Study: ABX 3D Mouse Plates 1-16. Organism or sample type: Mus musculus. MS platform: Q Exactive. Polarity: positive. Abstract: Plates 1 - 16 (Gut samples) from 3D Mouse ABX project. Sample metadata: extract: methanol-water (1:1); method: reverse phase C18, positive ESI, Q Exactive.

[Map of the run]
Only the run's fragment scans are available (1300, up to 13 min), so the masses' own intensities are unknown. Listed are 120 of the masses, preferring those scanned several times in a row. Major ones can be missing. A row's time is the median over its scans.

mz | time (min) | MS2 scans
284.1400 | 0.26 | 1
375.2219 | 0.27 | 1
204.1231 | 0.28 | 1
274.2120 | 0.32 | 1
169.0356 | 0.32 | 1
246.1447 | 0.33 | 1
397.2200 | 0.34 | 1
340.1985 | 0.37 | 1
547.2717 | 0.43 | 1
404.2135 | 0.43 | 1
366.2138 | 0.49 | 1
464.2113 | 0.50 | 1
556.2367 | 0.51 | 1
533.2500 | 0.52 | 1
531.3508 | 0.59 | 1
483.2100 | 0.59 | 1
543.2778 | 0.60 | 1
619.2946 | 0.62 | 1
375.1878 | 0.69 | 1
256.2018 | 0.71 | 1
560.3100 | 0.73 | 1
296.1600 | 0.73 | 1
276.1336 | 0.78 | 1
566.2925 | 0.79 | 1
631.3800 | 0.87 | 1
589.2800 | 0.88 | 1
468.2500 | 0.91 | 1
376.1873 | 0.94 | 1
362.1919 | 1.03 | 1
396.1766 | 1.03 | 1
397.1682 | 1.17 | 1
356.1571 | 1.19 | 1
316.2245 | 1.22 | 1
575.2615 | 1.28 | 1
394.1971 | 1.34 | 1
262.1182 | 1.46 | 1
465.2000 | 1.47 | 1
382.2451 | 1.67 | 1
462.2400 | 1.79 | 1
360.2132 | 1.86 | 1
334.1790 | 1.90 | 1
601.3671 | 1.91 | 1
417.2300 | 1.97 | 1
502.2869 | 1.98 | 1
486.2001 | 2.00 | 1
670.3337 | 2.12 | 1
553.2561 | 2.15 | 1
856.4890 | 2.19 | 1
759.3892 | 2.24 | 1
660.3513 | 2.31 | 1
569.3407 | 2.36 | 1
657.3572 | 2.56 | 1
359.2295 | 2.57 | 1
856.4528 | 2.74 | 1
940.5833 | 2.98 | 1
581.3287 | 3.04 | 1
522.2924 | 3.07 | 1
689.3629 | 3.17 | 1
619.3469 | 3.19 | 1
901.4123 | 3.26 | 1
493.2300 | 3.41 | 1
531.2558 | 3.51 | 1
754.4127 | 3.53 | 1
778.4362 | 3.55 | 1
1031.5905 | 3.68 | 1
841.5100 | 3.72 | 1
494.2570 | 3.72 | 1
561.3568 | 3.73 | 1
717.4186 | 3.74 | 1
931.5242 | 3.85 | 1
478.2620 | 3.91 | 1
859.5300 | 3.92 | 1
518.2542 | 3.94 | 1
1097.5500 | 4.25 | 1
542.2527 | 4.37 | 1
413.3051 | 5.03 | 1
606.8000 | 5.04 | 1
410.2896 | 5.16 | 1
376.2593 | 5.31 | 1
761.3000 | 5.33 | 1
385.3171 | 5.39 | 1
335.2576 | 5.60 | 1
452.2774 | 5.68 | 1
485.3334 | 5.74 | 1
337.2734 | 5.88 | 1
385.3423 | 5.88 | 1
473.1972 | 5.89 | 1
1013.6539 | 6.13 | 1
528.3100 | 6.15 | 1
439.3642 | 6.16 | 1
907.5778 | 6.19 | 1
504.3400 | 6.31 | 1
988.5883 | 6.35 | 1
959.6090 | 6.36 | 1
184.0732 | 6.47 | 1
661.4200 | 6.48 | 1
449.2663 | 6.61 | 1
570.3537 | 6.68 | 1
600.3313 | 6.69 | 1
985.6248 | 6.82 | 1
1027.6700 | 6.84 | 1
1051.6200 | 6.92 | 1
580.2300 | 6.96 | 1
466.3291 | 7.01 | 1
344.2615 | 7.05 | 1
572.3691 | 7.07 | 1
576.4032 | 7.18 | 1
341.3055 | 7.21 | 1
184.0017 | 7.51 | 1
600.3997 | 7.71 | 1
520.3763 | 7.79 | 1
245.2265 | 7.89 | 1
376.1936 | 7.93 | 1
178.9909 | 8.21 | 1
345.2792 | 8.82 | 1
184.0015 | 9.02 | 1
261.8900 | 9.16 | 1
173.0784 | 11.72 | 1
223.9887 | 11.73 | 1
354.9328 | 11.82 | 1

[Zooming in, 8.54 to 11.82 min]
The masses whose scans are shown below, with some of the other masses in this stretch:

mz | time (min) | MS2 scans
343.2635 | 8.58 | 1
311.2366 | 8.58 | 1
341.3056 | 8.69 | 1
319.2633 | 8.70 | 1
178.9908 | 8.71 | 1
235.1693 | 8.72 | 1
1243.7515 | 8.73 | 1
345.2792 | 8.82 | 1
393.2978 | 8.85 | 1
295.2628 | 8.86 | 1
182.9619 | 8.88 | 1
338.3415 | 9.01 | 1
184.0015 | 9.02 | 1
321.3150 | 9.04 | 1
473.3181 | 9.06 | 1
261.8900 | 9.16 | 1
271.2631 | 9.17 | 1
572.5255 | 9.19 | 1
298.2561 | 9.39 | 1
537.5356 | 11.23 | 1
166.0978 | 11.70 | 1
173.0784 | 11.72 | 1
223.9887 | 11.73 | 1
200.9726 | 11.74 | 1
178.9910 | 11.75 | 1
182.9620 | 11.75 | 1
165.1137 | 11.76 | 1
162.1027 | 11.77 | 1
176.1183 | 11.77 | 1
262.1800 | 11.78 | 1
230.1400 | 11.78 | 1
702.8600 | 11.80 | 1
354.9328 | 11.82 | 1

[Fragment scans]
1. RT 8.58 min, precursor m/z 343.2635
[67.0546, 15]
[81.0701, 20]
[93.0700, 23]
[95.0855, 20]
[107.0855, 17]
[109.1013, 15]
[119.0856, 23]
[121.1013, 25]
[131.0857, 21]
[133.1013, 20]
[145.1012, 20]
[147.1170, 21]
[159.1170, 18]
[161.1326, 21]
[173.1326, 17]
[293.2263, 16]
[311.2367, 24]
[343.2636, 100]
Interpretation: The ion is C23H35O2+.
Peak formulas, by exact mass:
343.2636: precursor
311.2367: C22H31O+ (loss of CH4O)
293.2263: C22H29+
173.1326: C13H17+
161.1326: C12H17+
159.1170: C12H15+
147.1170: C11H15+
145.1012: C11H13+
133.1013: C10H13+
131.0857: C10H11+
121.1013: C9H13+
119.0856: C9H11+
109.1013: C8H13+
107.0855: C8H11+
95.0855: C7H11+
93.0700: C7H9+
81.0701: C6H9+
67.0546: C5H7+

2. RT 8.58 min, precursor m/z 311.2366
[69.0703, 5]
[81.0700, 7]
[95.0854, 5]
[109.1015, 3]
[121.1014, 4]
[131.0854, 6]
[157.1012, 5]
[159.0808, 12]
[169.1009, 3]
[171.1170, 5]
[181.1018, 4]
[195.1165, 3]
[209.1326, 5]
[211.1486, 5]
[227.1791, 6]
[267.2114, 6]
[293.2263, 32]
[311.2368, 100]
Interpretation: The ion is C22H31O+.
Peak formulas, by exact mass:
311.2368: precursor
293.2263: C22H29+ (loss of H2O)
267.2114: C20H27+ (loss of C2H4O)
227.1791: C17H23+ (loss of C5H8O)
211.1486: C16H19+
209.1326: C16H17+
195.1165: C15H15+
181.1018: C14H13+
171.1170: C13H15+
169.1009: C13H13+
159.0808: C11H11O+
157.1012: C12H13+
131.0854: C10H11+
121.1014: C9H13+
109.1015: C8H13+
95.0854: C7H11+
81.0700: C6H9+
69.0703: C5H9+

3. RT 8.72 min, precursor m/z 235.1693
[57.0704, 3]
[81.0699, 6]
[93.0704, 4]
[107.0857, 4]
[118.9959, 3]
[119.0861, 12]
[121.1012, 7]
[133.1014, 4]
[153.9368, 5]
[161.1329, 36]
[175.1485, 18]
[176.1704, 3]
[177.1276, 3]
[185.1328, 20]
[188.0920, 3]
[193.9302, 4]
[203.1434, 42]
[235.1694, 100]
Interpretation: The ion is C15H23O2+.
Peak formulas, by exact mass:
235.1694: precursor
203.1434: C14H19O+ (loss of CH4O)
185.1328: C14H17+
177.1276: C12H17O+ (loss of C3H6O)
175.1485: C13H19+ (loss of C2H4O2)
161.1329: C12H17+ (loss of C3H6O2)
133.1014: C10H13+
121.1012: C9H13+
119.0861: C9H11+
107.0857: C8H11+
93.0704: C7H9+
81.0699: C6H9+
57.0704: C4H9+

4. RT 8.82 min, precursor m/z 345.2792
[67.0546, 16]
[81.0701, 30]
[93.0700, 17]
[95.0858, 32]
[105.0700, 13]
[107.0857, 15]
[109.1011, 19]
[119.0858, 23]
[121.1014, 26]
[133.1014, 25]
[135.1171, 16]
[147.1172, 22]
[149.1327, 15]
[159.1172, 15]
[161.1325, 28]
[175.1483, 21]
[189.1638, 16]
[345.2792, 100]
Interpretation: The ion is C23H37O2+.
Peak formulas, by exact mass:
345.2792: precursor
189.1638: C14H21+
175.1483: C13H19+
161.1325: C12H17+
159.1172: C12H15+
149.1327: C11H17+
147.1172: C11H15+
135.1171: C10H15+
133.1014: C10H13+
121.1014: C9H13+
119.0858: C9H11+
109.1011: C8H13+
107.0857: C8H11+
105.0700: C8H9+
95.0858: C7H11+
93.0700: C7H9+
81.0701: C6H9+
67.0546: C5H7+

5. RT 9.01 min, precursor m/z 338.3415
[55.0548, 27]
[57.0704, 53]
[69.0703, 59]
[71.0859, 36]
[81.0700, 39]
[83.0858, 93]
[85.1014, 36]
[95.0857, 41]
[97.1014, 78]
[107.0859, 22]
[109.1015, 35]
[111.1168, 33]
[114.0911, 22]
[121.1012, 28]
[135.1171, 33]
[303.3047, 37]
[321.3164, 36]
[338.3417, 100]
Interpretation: Lipid FA 22:1 amide (C22H43NO, [M+H]+), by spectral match. The chain is known only by its carbons and double bonds.
Peak formulas, by exact mass:
338.3417: precursor
321.3164: C22H41O+ (loss of NH3)
303.3047: C22H39+ (loss of H2O + NH3)
135.1171: C10H15+
121.1012: C9H13+
114.0911: C6H12NO+
111.1168: C8H15+
109.1015: C8H13+
107.0859: C8H11+
97.1014: C7H13+
95.0857: C7H11+
85.1014: C6H13+
83.0858: C6H11+
81.0700: C6H9+
71.0859: C5H11+
69.0703: C5H9+
57.0704: C4H9+
55.0548: C4H7+

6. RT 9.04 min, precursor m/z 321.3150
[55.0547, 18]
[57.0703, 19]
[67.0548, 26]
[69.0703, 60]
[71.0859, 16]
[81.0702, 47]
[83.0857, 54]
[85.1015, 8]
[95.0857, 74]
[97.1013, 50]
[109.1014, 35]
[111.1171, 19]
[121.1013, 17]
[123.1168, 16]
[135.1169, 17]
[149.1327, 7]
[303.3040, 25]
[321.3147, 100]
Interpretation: Comes out with scan 5, and the two masses fit one molecule, C22H43NO, as [M+H]+ there and [M+H-NH3]+ here. So this ion is probably C22H41O+.
Peak formulas, by exact mass:
321.3147: precursor
303.3040: C22H39+ (loss of H2O)
149.1327: C11H17+
135.1169: C10H15+
123.1168: C9H15+
121.1013: C9H13+
111.1171: C8H15+
109.1014: C8H13+
97.1013: C7H13+
95.0857: C7H11+
85.1015: C6H13+
83.0857: C6H11+
81.0702: C6H9+
71.0859: C5H11+
69.0703: C5H9+
67.0548: C5H7+
57.0703: C4H9+
55.0547: C4H7+

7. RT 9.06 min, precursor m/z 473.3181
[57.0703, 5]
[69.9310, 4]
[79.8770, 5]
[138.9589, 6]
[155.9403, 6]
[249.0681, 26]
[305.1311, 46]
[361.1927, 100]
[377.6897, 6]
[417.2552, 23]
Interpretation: Likely formula C29H45O3P ([M+H]+, ion C29H46O3P+). Likely class: Benzene and substituted derivatives.
Structure candidates for C29H45O3P [M+H]+, most likely first:
CC(C)(C)c1ccc(OP(C)(=O)Oc2ccc(C(C)(C)C)cc2C(C)(C)C)c(C(C)(C)C)c1, p=0.25
bis(2,4-ditert-butylphenyl) methyl phosphite, COP(Oc1ccc(C(C)(C)C)cc1C(C)(C)C)Oc1ccc(C(C)(C)C)cc1C(C)(C)C, p=0.14
Cc1cc(C(C)(C)C)c(OP(O)Oc2ccc(C(C)(C)C)cc2C(C)(C)C)c(C(C)(C)C)c1, p=0.11
not listed, p=0.50
Peak formulas, by exact mass:
417.2552: C25H38O3P+ (loss of C4H8)
361.1927: C21H30O3P+
305.1311: C17H22O3P+
249.0681: C13H14O3P+
57.0703: C4H9+

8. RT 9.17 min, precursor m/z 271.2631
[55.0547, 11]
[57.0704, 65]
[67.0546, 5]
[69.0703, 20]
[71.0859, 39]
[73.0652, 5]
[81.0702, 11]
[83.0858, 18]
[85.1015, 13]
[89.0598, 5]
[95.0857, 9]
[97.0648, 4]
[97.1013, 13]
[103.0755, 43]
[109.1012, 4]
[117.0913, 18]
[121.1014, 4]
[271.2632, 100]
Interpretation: Likely formula C17H34O2 ([M+H]+, ion C17H35O2+). Likely class: Fatty Acyls.
Structure candidates for C17H34O2 [M+H]+, most likely first:
Methyl hexadecanoate, CCCCCCCCCCCCCCCC(=O)OC, p=0.38
not listed, p=0.62
Peak formulas, by exact mass:
271.2632: precursor
121.1014: C9H13+
117.0913: C6H13O2+
109.1012: C8H13+
103.0755: C5H11O2+
97.1013: C7H13+
97.0648: C6H9O+
95.0857: C7H11+
85.1015: C6H13+
83.0858: C6H11+
81.0702: C6H9+
73.0652: C4H9O+
71.0859: C5H11+
69.0703: C5H9+
67.0546: C5H7+
57.0704: C4H9+
55.0547: C4H7+

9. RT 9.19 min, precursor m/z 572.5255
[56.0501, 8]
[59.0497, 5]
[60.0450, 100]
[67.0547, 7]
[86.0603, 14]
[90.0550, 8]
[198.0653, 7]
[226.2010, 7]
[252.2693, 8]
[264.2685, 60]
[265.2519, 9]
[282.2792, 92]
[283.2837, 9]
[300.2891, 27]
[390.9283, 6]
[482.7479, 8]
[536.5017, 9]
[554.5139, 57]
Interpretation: Likely formula C34H69NO5 ([M+H]+, ion C34H70NO5+). Likely class: Sphingolipids.
Peak formulas, by exact mass:
554.5139: C34H68NO4+ (loss of H2O)
300.2891: C18H38NO2+
282.2792: C18H36NO+
265.2519: C18H33O+
264.2685: C18H34N+
252.2693: C17H34N+
90.0550: C3H8NO2+
86.0603: C4H8NO+
67.0547: C5H7+
60.0450: C2H6NO+
59.0497: C3H7O+
56.0501: C3H6N+

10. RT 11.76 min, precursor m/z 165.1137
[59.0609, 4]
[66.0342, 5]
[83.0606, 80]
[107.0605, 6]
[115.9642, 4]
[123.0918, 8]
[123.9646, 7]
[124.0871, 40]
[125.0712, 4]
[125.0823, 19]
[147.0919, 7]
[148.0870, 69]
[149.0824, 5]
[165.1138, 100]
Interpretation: The ion is C8H13N4+.
Peak formulas, by exact mass:
165.1138: precursor
149.0824: C7H9N4+ (loss of CH4)
148.0870: C8H10N3+ (loss of NH3)
125.0823: C5H9N4+ (loss of C3H4)
124.0871: C6H10N3+ (loss of C2H3N)
123.0918: C7H11N2+ (loss of CH2N2)
107.0605: C6H7N2+ (loss of C2H6N2)
83.0606: C4H7N2+ (loss of C4H6N2)
66.0342: C4H4N+ (loss of C4H9N3)
59.0609: C2H7N2+

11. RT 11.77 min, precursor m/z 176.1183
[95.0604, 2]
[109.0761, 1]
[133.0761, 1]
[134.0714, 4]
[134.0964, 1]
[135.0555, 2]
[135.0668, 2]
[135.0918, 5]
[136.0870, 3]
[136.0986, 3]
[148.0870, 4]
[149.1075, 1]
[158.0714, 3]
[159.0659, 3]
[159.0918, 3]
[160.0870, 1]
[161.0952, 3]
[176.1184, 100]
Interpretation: The ion is C10H14N3+.
Peak formulas, by exact mass:
176.1184: precursor
161.0952: C9H11N3+•
160.0870: C9H10N3+ (loss of CH4)
159.0918: C10H11N2+ (loss of NH3)
149.1075: C9H13N2+ (loss of HCN)
148.0870: C8H10N3+ (loss of C2H4)
136.0870: C7H10N3+ (loss of C3H4)
135.0918: C8H11N2+ (loss of C2H3N)
134.0964: C9H12N+ (loss of CH2N2)
134.0714: C7H8N3+ (loss of C3H6)
133.0761: C8H9N2+ (loss of C2H5N)
109.0761: C6H9N2+ (loss of C4H5N)
95.0604: C5H7N2+ (loss of C5H7N)

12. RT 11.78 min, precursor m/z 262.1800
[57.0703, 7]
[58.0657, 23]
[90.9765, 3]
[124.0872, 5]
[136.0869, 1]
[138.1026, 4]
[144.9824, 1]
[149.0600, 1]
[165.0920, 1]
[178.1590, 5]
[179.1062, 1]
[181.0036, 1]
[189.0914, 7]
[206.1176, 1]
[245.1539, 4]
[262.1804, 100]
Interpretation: The ion is C16H24NO2+.
Peak formulas, by exact mass:
262.1804: precursor
245.1539: C16H21O2+ (loss of NH3)
189.0914: C12H13O2+ (loss of C4H11N)
179.1062: C11H15O2+ (loss of C5H9N)
178.1590: C12H20N+ (loss of C4H4O2)
165.0920: C10H13O2+ (loss of C6H11N)
149.0600: C9H9O2+
58.0657: C3H8N+
57.0703: C4H9+

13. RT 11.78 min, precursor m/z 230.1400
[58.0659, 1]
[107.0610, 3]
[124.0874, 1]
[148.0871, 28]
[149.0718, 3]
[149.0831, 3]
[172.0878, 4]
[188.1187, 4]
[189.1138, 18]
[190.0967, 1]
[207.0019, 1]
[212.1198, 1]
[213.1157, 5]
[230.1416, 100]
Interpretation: The ion is C12H16N5+. Likely class: Diazines.
Peak formulas, by exact mass:
230.1416: precursor
189.1138: C10H13N4+ (loss of C2H3N)
188.1187: C11H14N3+ (loss of CH2N2)
172.0878: C10H10N3+ (loss of C2H6N2)
149.0831: C7H9N4+ (loss of C5H7N)
148.0871: C8H10N3+ (loss of C4H6N2)
107.0610: C6H7N2+
58.0659: C3H8N+

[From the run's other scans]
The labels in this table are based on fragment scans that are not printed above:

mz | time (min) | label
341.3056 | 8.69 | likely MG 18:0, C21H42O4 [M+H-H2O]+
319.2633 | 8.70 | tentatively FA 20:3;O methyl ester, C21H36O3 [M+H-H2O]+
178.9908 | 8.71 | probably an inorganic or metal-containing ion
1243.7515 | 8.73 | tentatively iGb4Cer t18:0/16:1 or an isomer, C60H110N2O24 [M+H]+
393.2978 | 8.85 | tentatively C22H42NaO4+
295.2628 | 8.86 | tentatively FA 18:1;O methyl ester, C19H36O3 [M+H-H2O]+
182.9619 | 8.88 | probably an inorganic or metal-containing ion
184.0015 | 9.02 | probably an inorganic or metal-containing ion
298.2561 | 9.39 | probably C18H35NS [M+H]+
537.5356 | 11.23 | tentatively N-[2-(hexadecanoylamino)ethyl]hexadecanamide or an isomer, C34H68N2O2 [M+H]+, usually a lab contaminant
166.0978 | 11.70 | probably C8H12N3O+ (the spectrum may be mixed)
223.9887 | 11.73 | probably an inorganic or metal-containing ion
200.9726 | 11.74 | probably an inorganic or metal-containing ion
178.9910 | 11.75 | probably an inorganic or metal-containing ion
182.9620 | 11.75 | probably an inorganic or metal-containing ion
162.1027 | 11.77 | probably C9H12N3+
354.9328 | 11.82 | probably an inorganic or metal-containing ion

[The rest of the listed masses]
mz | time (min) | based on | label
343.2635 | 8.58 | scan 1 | C23H35O2+
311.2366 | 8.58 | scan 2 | C22H31O+
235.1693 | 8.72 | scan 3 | C15H23O2+
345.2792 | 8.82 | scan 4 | C23H37O2+
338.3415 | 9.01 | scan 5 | putatively FA 22:1 amide, C22H43NO [M+H]+, usually a lab contaminant
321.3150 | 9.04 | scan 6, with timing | probably [M+H-NH3]+ of the molecule that gives 338.3415 (putatively FA 22:1 amide), usually a lab contaminant
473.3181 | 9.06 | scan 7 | probably C29H45O3P [M+H]+
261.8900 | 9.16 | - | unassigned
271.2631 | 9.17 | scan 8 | probably C17H34O2 [M+H]+
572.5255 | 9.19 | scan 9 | probably C34H69NO5 [M+H]+
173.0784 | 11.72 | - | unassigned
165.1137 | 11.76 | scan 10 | C8H13N4+
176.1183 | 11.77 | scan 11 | C10H14N3+
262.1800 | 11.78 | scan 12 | C16H24NO2+
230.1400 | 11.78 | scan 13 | C12H16N5+
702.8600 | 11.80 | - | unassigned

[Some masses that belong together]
- At 9.01 min, 2 masses probably come from one molecule, putatively FA 22:1 amide (C22H43NO), usually a lab contaminant: 338.3415 [M+H]+ and 321.3150 [M+H-NH3]+.